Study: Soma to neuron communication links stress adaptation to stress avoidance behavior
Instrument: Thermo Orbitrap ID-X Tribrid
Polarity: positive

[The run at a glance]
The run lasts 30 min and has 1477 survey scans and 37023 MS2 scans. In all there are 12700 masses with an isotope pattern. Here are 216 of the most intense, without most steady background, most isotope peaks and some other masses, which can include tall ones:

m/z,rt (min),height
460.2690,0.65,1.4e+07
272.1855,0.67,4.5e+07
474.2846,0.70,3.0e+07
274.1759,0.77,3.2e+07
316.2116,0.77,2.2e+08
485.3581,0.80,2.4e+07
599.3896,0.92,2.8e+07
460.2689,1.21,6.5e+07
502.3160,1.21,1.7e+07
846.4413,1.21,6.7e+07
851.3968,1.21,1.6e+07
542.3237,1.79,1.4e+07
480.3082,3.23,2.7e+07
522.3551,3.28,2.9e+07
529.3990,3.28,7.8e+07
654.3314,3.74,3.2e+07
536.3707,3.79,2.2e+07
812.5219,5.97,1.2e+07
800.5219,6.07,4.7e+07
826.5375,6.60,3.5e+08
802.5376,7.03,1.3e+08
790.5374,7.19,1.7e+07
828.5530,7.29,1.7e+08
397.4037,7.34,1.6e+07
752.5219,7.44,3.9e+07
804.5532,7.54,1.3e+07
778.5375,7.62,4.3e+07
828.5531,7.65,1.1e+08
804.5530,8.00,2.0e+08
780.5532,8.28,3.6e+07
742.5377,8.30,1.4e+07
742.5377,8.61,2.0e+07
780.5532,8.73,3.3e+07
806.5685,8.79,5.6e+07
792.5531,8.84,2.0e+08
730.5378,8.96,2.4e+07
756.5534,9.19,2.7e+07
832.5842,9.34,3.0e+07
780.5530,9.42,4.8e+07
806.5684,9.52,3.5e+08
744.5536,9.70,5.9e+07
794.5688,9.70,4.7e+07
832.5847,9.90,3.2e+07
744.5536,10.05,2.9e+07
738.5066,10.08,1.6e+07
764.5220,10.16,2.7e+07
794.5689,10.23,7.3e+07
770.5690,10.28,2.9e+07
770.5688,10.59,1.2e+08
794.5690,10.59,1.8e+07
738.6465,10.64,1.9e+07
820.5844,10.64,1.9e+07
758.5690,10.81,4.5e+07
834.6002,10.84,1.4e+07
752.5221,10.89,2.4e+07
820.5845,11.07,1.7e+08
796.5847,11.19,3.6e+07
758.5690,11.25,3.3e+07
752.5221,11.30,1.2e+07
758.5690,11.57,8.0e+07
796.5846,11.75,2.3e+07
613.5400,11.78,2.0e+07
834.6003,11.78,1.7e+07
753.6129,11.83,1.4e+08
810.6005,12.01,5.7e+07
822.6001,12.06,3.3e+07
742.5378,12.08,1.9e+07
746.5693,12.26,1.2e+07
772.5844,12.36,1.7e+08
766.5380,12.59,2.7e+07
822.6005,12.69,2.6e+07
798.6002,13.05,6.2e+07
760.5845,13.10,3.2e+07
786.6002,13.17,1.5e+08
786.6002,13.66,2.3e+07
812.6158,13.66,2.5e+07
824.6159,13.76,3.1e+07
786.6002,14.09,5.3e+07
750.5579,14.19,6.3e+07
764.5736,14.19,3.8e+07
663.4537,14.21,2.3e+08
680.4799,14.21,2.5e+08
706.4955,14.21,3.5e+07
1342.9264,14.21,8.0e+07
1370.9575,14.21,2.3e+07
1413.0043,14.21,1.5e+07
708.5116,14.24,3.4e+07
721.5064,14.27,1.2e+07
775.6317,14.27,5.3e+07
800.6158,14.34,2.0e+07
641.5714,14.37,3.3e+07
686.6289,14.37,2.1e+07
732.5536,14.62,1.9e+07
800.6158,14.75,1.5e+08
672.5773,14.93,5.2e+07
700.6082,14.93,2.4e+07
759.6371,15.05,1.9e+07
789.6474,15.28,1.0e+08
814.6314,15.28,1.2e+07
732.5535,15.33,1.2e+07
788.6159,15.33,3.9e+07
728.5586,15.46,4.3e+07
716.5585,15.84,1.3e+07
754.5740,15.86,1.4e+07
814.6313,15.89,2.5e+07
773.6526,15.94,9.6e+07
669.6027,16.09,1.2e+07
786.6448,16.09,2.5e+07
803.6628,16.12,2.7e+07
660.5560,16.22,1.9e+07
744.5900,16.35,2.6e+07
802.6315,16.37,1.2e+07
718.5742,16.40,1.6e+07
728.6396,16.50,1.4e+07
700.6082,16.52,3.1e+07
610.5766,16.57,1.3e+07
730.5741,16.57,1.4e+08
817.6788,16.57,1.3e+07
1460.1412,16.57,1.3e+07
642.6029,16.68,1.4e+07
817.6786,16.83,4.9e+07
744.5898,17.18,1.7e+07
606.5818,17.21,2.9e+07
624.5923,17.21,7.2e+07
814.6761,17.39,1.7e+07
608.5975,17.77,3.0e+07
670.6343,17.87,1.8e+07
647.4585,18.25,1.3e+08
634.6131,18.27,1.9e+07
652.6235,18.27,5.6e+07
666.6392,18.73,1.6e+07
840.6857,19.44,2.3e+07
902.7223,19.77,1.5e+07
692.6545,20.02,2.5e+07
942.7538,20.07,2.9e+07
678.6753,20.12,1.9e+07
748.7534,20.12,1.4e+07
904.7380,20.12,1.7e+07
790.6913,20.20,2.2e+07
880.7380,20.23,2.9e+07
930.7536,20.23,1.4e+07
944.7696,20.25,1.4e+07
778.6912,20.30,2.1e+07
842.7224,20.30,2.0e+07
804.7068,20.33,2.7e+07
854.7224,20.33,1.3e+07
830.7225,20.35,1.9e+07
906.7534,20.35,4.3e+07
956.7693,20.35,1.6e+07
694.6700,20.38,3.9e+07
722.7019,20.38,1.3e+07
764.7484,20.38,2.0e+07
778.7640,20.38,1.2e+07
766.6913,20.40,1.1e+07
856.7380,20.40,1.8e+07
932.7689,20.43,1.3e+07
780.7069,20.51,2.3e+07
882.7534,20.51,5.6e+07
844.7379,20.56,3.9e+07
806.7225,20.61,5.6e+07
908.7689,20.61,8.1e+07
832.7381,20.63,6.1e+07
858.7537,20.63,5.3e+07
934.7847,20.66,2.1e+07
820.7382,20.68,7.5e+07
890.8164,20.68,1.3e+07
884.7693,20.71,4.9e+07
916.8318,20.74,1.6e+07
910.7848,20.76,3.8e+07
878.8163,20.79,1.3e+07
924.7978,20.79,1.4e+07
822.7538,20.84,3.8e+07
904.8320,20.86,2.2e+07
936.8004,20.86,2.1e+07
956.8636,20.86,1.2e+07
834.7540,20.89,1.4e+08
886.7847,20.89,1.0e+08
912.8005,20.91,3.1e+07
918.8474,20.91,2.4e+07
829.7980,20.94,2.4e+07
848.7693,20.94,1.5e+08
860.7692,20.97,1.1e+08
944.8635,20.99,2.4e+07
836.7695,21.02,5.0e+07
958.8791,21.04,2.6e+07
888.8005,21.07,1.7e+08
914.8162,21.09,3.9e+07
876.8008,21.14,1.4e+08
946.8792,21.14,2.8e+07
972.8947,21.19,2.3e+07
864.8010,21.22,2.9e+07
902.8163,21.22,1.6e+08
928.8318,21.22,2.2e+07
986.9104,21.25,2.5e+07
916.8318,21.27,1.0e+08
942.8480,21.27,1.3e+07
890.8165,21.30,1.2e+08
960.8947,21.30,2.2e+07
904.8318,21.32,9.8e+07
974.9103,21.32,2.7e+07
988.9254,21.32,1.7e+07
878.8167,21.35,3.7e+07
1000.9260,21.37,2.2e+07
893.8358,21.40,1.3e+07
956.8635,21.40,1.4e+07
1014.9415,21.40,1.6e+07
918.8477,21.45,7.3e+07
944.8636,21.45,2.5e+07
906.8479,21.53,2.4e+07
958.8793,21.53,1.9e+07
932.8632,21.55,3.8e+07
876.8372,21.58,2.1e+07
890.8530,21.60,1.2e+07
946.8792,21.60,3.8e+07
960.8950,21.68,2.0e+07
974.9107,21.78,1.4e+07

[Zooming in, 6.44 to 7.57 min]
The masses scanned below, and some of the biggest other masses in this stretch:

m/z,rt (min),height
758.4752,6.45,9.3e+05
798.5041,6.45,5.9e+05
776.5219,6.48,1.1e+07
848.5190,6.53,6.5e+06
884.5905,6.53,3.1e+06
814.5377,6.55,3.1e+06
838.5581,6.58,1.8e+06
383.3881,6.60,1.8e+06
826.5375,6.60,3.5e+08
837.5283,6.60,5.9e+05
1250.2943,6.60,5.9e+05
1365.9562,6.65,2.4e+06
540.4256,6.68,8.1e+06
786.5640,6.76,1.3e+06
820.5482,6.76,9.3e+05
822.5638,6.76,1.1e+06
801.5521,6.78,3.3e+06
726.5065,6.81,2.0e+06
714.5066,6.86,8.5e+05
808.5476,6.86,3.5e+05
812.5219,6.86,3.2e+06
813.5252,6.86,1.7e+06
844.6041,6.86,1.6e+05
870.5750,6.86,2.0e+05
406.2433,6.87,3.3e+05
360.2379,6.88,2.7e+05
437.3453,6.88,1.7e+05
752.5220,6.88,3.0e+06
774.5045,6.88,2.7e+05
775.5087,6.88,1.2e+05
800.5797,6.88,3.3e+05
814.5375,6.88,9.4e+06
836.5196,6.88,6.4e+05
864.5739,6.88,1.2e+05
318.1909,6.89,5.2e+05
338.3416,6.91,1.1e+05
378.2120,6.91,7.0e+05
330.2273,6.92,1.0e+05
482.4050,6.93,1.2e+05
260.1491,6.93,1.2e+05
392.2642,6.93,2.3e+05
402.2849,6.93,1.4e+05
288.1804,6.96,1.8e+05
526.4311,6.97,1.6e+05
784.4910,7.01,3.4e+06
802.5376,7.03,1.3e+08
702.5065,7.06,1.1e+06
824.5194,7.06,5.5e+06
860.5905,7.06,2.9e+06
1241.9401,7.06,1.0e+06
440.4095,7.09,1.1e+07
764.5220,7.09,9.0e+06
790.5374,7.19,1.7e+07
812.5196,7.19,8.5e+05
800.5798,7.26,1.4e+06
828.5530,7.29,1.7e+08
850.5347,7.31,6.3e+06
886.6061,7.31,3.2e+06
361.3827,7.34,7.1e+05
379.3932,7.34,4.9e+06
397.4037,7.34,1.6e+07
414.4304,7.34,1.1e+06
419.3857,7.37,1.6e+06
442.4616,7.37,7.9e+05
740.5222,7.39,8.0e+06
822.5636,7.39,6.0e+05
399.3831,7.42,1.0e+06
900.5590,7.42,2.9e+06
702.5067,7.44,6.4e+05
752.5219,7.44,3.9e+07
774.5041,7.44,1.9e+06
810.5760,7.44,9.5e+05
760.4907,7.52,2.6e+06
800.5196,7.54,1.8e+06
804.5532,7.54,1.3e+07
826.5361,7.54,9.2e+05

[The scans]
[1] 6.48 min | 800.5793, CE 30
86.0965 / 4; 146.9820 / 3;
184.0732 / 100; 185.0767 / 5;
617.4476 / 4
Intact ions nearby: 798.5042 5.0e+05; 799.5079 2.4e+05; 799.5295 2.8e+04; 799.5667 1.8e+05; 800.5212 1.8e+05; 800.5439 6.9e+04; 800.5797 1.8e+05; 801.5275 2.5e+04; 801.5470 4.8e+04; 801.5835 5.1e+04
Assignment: Tentative composition C44H83NO9P+. Estimated probability 0.88. The spectrum may be mixed.
Peak formulas, by exact mass: 184.0732 C5H15NO4P+ | 86.0965 C5H12N+

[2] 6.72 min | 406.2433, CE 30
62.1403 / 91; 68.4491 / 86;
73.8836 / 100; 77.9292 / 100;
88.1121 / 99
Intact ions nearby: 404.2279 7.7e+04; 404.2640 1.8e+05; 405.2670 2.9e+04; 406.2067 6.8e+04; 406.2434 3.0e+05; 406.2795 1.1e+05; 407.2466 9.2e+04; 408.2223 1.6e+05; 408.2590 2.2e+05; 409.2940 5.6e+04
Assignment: Tentative composition C19H36NO8+. This scan alone may not settle the call. Some main peaks are unassigned, so the spectrum may be mixed.

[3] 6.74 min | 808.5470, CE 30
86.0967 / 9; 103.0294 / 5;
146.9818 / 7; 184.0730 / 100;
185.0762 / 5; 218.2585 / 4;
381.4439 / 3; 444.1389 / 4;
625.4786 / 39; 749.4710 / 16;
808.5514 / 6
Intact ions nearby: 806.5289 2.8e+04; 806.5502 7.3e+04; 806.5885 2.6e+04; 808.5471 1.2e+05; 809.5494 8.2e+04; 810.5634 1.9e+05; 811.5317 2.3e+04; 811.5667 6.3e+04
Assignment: Ion formula C43H80NNaO9P+; adduct and structure open. This ion alone may not settle the call. Estimated probability 0.91.
Peak formulas, by exact mass: 808.5514 precursor | 749.4710 C40H71NaO9P+ (C3H9N lost) | 146.9818 C2H5NaO4P+ | 86.0967 C5H12N+

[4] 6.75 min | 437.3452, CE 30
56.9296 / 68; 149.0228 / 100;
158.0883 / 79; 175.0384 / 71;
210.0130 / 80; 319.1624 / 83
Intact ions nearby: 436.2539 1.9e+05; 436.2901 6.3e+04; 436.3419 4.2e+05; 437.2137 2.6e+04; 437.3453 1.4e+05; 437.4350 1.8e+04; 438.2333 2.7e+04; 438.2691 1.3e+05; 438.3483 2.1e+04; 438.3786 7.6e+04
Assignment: Ion formula C26H46NO4+; adduct and structure open. The selected precursor is its M+1 isotope peak.

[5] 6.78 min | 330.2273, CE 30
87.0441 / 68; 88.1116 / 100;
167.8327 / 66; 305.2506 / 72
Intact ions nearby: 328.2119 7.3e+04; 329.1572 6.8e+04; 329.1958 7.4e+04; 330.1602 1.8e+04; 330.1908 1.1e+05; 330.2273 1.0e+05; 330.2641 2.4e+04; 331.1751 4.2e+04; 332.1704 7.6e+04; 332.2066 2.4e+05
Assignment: Ion formula C17H32NO5+; adduct and structure open. Estimated probability 0.90.
Peak formulas, by exact mass: 88.1116 C5H14N+ | 87.0441 C4H7O2+

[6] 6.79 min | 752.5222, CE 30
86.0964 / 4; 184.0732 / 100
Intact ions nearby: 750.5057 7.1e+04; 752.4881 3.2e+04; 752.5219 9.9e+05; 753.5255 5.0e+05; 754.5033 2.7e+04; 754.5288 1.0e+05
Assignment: C42H75NO8P+; most likely C42H74NO8P as [M+H]+. No structure assigned. Estimated probability 0.99.
Peak formulas, by exact mass: 184.0732 C5H15NO4P+

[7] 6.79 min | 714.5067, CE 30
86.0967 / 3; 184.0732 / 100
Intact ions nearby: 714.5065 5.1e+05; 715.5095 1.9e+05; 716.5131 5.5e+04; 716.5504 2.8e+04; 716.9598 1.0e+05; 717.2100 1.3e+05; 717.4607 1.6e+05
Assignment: Tentative composition C39H73NO8P+.
Peak formulas, by exact mass: 184.0732 C5H15NO4P+

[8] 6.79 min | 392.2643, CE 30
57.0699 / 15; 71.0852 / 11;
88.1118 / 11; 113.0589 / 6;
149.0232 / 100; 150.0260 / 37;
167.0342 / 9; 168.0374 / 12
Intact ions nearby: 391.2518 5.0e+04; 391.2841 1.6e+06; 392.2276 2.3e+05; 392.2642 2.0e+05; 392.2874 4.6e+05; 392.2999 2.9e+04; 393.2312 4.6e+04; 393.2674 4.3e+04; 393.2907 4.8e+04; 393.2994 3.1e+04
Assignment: Tentative composition C19H38NO7+. This ion alone may not settle the call. Estimated probability 0.59. The spectrum may be mixed.
Peak formulas, by exact mass: 167.0342 C8H7O4+ | 149.0232 C8H5O3+ | 113.0589 C6H9O2+ | 88.1118 C5H14N+ | 71.0852 C5H11+ | 57.0699 C4H9+

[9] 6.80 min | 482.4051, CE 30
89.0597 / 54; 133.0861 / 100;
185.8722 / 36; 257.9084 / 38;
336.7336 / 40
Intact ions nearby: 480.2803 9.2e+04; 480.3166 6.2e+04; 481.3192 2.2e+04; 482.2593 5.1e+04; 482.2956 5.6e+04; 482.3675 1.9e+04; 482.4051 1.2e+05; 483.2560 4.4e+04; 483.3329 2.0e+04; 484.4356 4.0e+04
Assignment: C25H56NO7+; most likely C25H52O7 as [M+NH4]+. No structure assigned. Estimated probability 0.87. Likely class: Organooxygen compounds. This scan alone may not settle the call. The spectrum may be mixed.
Possible structures for C25H52O7 [M+NH4]+ (probability): CCCCCCCCCCCCCOCCOCCOCCOCCOCCOCCO (25%) | CCCCCCCCCCCC(C)OCCOCCOCCOCCOCCOCCO (in silico) (5%) | something else (70%)

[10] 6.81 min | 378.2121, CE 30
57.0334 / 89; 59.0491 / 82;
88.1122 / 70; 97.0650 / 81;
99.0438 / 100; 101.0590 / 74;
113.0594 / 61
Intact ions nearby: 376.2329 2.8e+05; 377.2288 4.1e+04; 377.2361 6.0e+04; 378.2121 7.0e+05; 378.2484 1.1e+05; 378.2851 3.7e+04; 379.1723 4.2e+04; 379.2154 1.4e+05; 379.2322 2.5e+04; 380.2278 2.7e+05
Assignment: Ion formula C17H32NO8+; adduct and structure open. Estimated probability 0.98.
Peak formulas, by exact mass: 113.0594 C6H9O2+ | 101.0590 C5H9O2+ | 99.0438 C5H7O2+ | 97.0650 C6H9O+ | 59.0491 C3H7O+ | 57.0334 C3H5O+

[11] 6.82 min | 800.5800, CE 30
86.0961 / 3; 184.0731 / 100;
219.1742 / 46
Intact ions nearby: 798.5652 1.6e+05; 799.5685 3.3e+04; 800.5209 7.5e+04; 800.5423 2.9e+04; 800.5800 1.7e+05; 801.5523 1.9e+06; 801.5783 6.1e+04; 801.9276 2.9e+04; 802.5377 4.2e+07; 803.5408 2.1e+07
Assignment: Likely the lipid PC 36:3;O (C44H82NO9P, [M+H]+). Estimated probability 0.82.
Peak formulas, by exact mass: 219.1742 C15H23O+ | 184.0731 C5H15NO4P+

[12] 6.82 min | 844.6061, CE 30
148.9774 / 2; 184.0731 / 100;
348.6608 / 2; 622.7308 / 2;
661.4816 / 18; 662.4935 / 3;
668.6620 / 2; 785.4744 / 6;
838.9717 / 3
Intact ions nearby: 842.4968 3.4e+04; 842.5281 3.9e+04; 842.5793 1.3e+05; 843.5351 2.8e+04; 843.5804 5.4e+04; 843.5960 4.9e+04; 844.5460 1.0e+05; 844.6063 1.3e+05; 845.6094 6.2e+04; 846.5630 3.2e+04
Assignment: Tentatively the lipid PC 38:3;O2 (C46H86NO10P, [M+H]+). Estimated probability 0.59.
Peak formulas, by exact mass: 184.0731 C5H15NO4P+

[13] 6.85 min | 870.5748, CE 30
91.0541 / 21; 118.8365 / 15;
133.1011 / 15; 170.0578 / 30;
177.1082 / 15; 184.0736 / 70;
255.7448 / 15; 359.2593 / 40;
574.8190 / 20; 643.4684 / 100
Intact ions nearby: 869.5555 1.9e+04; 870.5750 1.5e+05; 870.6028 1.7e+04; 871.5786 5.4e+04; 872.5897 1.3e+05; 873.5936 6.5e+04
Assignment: By mass alone: 133.1011 C10H13+, 91.0541 C7H7+. Commonly read as 91.0541 (benzyl or tropylium), though other structures fit. Formula: undetermined. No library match.

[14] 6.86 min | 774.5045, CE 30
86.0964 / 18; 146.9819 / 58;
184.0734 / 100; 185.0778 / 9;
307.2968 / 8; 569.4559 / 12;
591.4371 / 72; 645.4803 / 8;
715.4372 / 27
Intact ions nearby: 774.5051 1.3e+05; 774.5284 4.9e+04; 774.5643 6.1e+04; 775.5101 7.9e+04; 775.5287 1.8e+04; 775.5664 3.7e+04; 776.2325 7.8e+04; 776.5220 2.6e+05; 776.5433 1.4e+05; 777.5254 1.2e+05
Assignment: Ion formula C42H74NNaO8P+; adduct and structure open. Estimated probability 0.96. Likely class: Glycerophospholipids.
Peak formulas, by exact mass: 569.4559 C37H61O4+ | 307.2968 C19H40NaO+ | 146.9819 C2H5NaO4P+ | 86.0964 C5H12N+

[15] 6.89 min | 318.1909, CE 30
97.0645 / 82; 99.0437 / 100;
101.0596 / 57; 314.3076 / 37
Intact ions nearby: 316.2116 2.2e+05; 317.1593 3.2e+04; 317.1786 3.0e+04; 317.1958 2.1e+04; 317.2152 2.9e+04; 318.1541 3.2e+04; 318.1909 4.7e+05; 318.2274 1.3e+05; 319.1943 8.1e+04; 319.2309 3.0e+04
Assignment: Ion formula C15H28NO6+; adduct and structure open. Estimated probability 0.95.
Peak formulas, by exact mass: 101.0596 C5H9O2+ | 99.0437 C5H7O2+ | 97.0645 C6H9O+

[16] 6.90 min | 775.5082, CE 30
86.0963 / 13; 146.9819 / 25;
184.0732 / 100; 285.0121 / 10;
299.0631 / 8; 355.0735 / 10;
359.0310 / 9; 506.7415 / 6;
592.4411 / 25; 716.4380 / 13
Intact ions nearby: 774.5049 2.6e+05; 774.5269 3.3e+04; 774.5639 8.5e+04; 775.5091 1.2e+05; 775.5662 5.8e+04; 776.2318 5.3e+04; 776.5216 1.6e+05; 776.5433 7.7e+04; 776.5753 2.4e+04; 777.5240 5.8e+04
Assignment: Ion formula C42H74NNaO8P+; adduct and structure open. Estimated probability 0.94. Likely class: Glycerophospholipids. The selected precursor is its M+1 isotope peak.

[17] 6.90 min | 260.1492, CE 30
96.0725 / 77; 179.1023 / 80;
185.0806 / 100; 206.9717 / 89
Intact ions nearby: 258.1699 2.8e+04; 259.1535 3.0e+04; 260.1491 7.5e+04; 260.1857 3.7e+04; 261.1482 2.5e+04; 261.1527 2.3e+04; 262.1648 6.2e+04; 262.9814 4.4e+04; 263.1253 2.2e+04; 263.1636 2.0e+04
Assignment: Tentative composition C12H22NO5+. Some main peaks are unassigned, so the spectrum may be mixed.

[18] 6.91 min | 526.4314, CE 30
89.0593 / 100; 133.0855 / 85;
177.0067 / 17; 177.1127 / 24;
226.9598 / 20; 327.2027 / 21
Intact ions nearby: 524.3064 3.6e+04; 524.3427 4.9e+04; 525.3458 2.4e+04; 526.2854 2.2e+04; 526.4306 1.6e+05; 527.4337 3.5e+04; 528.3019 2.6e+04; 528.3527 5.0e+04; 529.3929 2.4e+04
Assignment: C27H60NO8+; most likely C27H56O8 as [M+NH4]+. No structure assigned. Estimated probability 0.97.
Possible structures for C27H56O8 [M+NH4]+ (probability): CCCCCCCCCCCCCOCCOCCOCCOCCOCCOCCOCCO (19%) | CCCCCCCCCCCC(C)OCCOCCOCCOCCOCCOCCOCCO (in silico) (10%) | something else (71%)

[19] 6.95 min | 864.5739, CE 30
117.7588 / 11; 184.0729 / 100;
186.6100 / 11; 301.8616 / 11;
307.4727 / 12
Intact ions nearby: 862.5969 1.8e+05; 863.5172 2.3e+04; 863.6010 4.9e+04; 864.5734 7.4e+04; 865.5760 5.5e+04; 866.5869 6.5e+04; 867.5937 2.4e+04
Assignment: C48H83NO10P+; most likely C48H82NO10P as [M+H]+. No structure assigned. This scan alone may not settle the call. Estimated probability 0.70.
Peak formulas, by exact mass: 184.0729 C5H15NO4P+

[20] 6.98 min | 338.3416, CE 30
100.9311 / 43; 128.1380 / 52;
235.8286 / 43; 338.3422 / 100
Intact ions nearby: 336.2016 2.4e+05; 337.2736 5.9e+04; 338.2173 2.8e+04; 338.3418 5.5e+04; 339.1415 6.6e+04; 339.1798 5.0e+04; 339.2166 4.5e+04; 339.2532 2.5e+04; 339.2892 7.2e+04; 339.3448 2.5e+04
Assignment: Tentative composition C22H44NO+. This scan alone may not settle the call. Some main peaks are unassigned, so the spectrum may be mixed. The spectrum may be mixed.

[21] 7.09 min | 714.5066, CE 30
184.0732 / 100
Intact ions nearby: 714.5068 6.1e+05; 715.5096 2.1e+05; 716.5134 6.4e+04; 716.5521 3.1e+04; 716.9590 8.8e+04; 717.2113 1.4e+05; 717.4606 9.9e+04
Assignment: Tentative composition C39H73NO8P+.
Peak formulas, by exact mass: 184.0732 C5H15NO4P+

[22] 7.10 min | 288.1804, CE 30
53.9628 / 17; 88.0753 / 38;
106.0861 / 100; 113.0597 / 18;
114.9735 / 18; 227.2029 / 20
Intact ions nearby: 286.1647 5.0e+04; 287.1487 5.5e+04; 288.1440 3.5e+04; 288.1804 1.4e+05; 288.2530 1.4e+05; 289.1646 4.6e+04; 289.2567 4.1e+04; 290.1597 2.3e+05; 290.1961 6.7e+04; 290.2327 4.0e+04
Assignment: Ion formula C14H26NO5+; adduct and structure open. This scan alone may not settle the call. Estimated probability 0.96. The spectrum may be mixed.
Peak formulas, by exact mass: 113.0597 C6H9O2+ | 106.0861 C4H12NO2+ | 88.0753 C4H10NO+

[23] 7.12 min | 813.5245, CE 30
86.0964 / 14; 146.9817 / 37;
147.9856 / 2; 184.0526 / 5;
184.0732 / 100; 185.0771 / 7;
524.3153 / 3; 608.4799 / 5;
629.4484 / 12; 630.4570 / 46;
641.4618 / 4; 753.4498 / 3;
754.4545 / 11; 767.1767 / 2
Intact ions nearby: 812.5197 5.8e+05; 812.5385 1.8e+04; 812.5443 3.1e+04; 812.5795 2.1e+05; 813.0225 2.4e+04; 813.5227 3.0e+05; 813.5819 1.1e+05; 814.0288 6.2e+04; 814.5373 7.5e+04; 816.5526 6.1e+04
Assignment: Ion formula C45H76NNaO8P+; adduct and structure open. Estimated probability 0.96. Likely class: Glycerophospholipids. The selected precursor is its M+1 isotope peak.

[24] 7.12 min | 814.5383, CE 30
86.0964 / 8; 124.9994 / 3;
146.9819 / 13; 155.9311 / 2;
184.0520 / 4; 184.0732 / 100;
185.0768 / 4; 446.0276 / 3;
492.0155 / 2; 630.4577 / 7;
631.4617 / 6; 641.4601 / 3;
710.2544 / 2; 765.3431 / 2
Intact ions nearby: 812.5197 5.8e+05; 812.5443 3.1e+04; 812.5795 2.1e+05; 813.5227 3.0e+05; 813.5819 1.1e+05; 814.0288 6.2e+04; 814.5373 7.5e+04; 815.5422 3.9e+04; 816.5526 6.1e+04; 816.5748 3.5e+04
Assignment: Tentative composition C45H78NNaO8P+. Estimated probability 0.67. Likely class: Glycerophospholipids.
Peak formulas, by exact mass: 146.9819 C2H5NaO4P+ | 86.0964 C5H12N+

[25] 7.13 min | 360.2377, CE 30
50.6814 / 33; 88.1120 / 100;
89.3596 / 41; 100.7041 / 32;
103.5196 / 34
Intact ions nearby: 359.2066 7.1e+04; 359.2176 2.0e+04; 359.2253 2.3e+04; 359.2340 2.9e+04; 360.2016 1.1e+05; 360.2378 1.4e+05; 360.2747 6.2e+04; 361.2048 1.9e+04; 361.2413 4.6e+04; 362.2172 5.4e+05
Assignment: Tentative composition C18H34NO6+. This scan alone may not settle the call. Some main peaks are unassigned, so the spectrum may be mixed. The spectrum may be mixed.

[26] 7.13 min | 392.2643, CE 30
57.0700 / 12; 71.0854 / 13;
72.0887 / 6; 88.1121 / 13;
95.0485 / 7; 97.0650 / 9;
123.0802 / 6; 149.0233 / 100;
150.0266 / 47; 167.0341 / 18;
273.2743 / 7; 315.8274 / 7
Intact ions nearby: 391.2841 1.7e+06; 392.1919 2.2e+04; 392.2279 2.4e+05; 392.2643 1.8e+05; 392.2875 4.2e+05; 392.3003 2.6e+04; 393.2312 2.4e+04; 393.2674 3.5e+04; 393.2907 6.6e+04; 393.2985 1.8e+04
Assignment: Tentative composition C19H38NO7+. This ion alone may not settle the call. Estimated probability 0.79. The spectrum may be mixed.
Peak formulas, by exact mass: 167.0341 C8H7O4+ | 149.0233 C8H5O3+ | 123.0802 C8H11O+ | 97.0650 C6H9O+ | 95.0485 C6H7O+ | 88.1121 C5H14N+ | 71.0854 C5H11+ | 57.0700 C4H9+

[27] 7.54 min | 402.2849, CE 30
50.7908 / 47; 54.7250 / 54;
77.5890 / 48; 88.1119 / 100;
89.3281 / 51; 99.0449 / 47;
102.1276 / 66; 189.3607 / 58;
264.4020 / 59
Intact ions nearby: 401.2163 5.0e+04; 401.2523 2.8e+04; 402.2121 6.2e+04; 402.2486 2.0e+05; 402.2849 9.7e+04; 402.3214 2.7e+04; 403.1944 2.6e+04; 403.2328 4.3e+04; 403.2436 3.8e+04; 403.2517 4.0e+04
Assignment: Tentative composition C21H40NO6+. Some main peaks are unassigned, so the spectrum may be mixed. The spectrum may be mixed.

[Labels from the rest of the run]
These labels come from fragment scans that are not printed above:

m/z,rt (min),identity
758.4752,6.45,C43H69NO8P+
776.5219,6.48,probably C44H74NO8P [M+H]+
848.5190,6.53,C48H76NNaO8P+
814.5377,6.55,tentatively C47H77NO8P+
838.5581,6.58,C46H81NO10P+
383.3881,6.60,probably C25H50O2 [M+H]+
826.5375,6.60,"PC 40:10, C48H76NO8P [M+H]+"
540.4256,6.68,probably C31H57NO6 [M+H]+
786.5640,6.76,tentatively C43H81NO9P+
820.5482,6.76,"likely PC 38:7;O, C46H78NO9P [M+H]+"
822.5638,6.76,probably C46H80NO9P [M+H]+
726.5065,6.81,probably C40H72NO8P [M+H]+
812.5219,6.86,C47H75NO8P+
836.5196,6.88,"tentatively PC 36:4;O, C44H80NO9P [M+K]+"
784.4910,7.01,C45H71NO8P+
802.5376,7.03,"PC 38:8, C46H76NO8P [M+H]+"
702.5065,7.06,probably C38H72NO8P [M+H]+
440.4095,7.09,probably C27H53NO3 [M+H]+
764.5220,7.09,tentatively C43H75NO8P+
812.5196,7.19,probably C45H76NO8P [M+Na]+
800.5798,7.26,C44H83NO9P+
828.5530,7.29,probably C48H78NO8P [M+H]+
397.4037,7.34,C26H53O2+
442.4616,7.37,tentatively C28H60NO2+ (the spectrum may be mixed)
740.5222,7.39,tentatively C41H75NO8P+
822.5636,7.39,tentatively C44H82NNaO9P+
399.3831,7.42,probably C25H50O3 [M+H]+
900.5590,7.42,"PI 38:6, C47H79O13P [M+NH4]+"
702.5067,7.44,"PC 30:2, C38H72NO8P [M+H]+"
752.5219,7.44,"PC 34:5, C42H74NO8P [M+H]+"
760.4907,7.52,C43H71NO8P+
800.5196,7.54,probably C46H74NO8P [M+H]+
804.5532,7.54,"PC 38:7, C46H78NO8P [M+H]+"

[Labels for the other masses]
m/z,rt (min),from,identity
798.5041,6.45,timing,probably [M+Na]+ of the molecule that gives 776.5219 (C44H74NO8P)
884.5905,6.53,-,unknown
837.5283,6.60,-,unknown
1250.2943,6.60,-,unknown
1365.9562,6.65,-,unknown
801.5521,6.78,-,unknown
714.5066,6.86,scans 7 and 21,tentatively C39H73NO8P+
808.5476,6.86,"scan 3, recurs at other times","probably C43H80NNaO9P+ (perhaps background, or a peak's tail)"
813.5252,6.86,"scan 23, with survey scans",probably an isotope peak of 812.5219
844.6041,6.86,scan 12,"tentatively PC 38:3;O2, C46H86NO10P [M+H]+"
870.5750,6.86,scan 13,unknown
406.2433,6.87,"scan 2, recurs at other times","tentatively C19H36NO8+ (the spectrum may be mixed) (perhaps background, or a peak's tail)"
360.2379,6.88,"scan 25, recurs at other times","tentatively C18H34NO6+ (the spectrum may be mixed) (perhaps background, or a peak's tail)"
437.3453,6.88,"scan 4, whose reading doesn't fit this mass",unknown
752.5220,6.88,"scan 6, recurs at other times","probably C42H74NO8P [M+H]+ (perhaps background, or a peak's tail)"
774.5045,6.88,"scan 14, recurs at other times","C42H74NNaO8P+ (perhaps background, or a peak's tail)"
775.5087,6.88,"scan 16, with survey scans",probably an isotope peak of 774.5045
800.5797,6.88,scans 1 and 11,"likely PC 36:3;O, C44H82NO9P [M+H]+"
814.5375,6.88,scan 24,tentatively C45H78NNaO8P+
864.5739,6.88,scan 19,probably C48H82NO10P [M+H]+
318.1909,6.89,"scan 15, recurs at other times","C15H28NO6+ (perhaps background, or a peak's tail)"
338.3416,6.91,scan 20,tentatively C22H44NO+ (the spectrum may be mixed)
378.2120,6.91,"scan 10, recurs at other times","C17H32NO8+ (perhaps background, or a peak's tail)"
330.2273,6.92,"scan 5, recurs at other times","C17H32NO5+ (perhaps background, or a peak's tail)"
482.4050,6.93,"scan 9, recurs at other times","probably C25H52O7 [M+NH4]+ (the spectrum may be mixed) (perhaps background, or a peak's tail)"
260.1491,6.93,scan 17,tentatively C12H22NO5+ (the spectrum may be mixed)
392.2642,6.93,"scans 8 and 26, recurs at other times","tentatively C19H38NO7+ (the spectrum may be mixed) (perhaps background, or a peak's tail)"
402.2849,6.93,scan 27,tentatively C21H40NO6+ (the spectrum may be mixed)
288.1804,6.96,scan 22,probably C14H26NO5+ (the spectrum may be mixed)
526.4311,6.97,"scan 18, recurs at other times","probably C27H56O8 [M+NH4]+ (perhaps background, or a peak's tail)"
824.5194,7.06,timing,probably [M+Na]+ of the molecule that gives 802.5376 (PC 38:8)
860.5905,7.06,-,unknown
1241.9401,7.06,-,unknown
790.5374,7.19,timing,probably [M+H]+ of the molecule that gives 812.5196 (C45H76NO8P)
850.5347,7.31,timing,probably [M+Na]+ of the molecule that gives 828.5530 (C48H78NO8P)
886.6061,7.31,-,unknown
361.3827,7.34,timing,probably [M+H-2H2O]+ of the molecule that gives 397.4037 (C26H52O2)
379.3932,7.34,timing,probably [M+H-H2O]+ of the molecule that gives 397.4037 (C26H52O2)
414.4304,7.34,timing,probably [M+NH4]+ of the molecule that gives 397.4037 (C26H52O2)
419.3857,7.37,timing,probably [M+Na]+ of the molecule that gives 397.4037 (C26H52O2)
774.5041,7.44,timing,probably [M+Na]+ of the molecule that gives 752.5219 (PC 34:5)
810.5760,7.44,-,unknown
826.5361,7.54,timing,probably [M+Na]+ of the molecule that gives 804.5532 (PC 38:7)

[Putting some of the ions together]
- At 6.48 min, 2 masses probably come from one molecule, C44H74NO8P: 776.5219 [M+H]+ and 798.5041 [M+Na]+.
- At 7.03 min, 2 masses probably come from one molecule, PC 38:8 (C46H76NO8P): 802.5376 [M+H]+ and 824.5194 [M+Na]+.
- At 7.19 min, 2 masses probably come from one molecule, C45H76NO8P: 812.5196 [M+Na]+ and 790.5374 [M+H]+.
- At 7.29 min, 2 masses probably come from one molecule, C48H78NO8P: 828.5530 [M+H]+ and 850.5347 [M+Na]+.
- At 7.34 min, 5 masses probably come from one molecule, C26H52O2: 397.4037 [M+H]+, 419.3857 [M+Na]+, 414.4304 [M+NH4]+, 379.3932 [M+H-H2O]+ and 361.3827 [M+H-2H2O]+.
- At 7.44 min, 2 masses probably come from one molecule, PC 34:5 (C42H74NO8P): 752.5219 [M+H]+ and 774.5041 [M+Na]+.
- At 7.54 min, 2 masses probably come from one molecule, PC 38:7 (C46H78NO8P): 804.5532 [M+H]+ and 826.5361 [M+Na]+.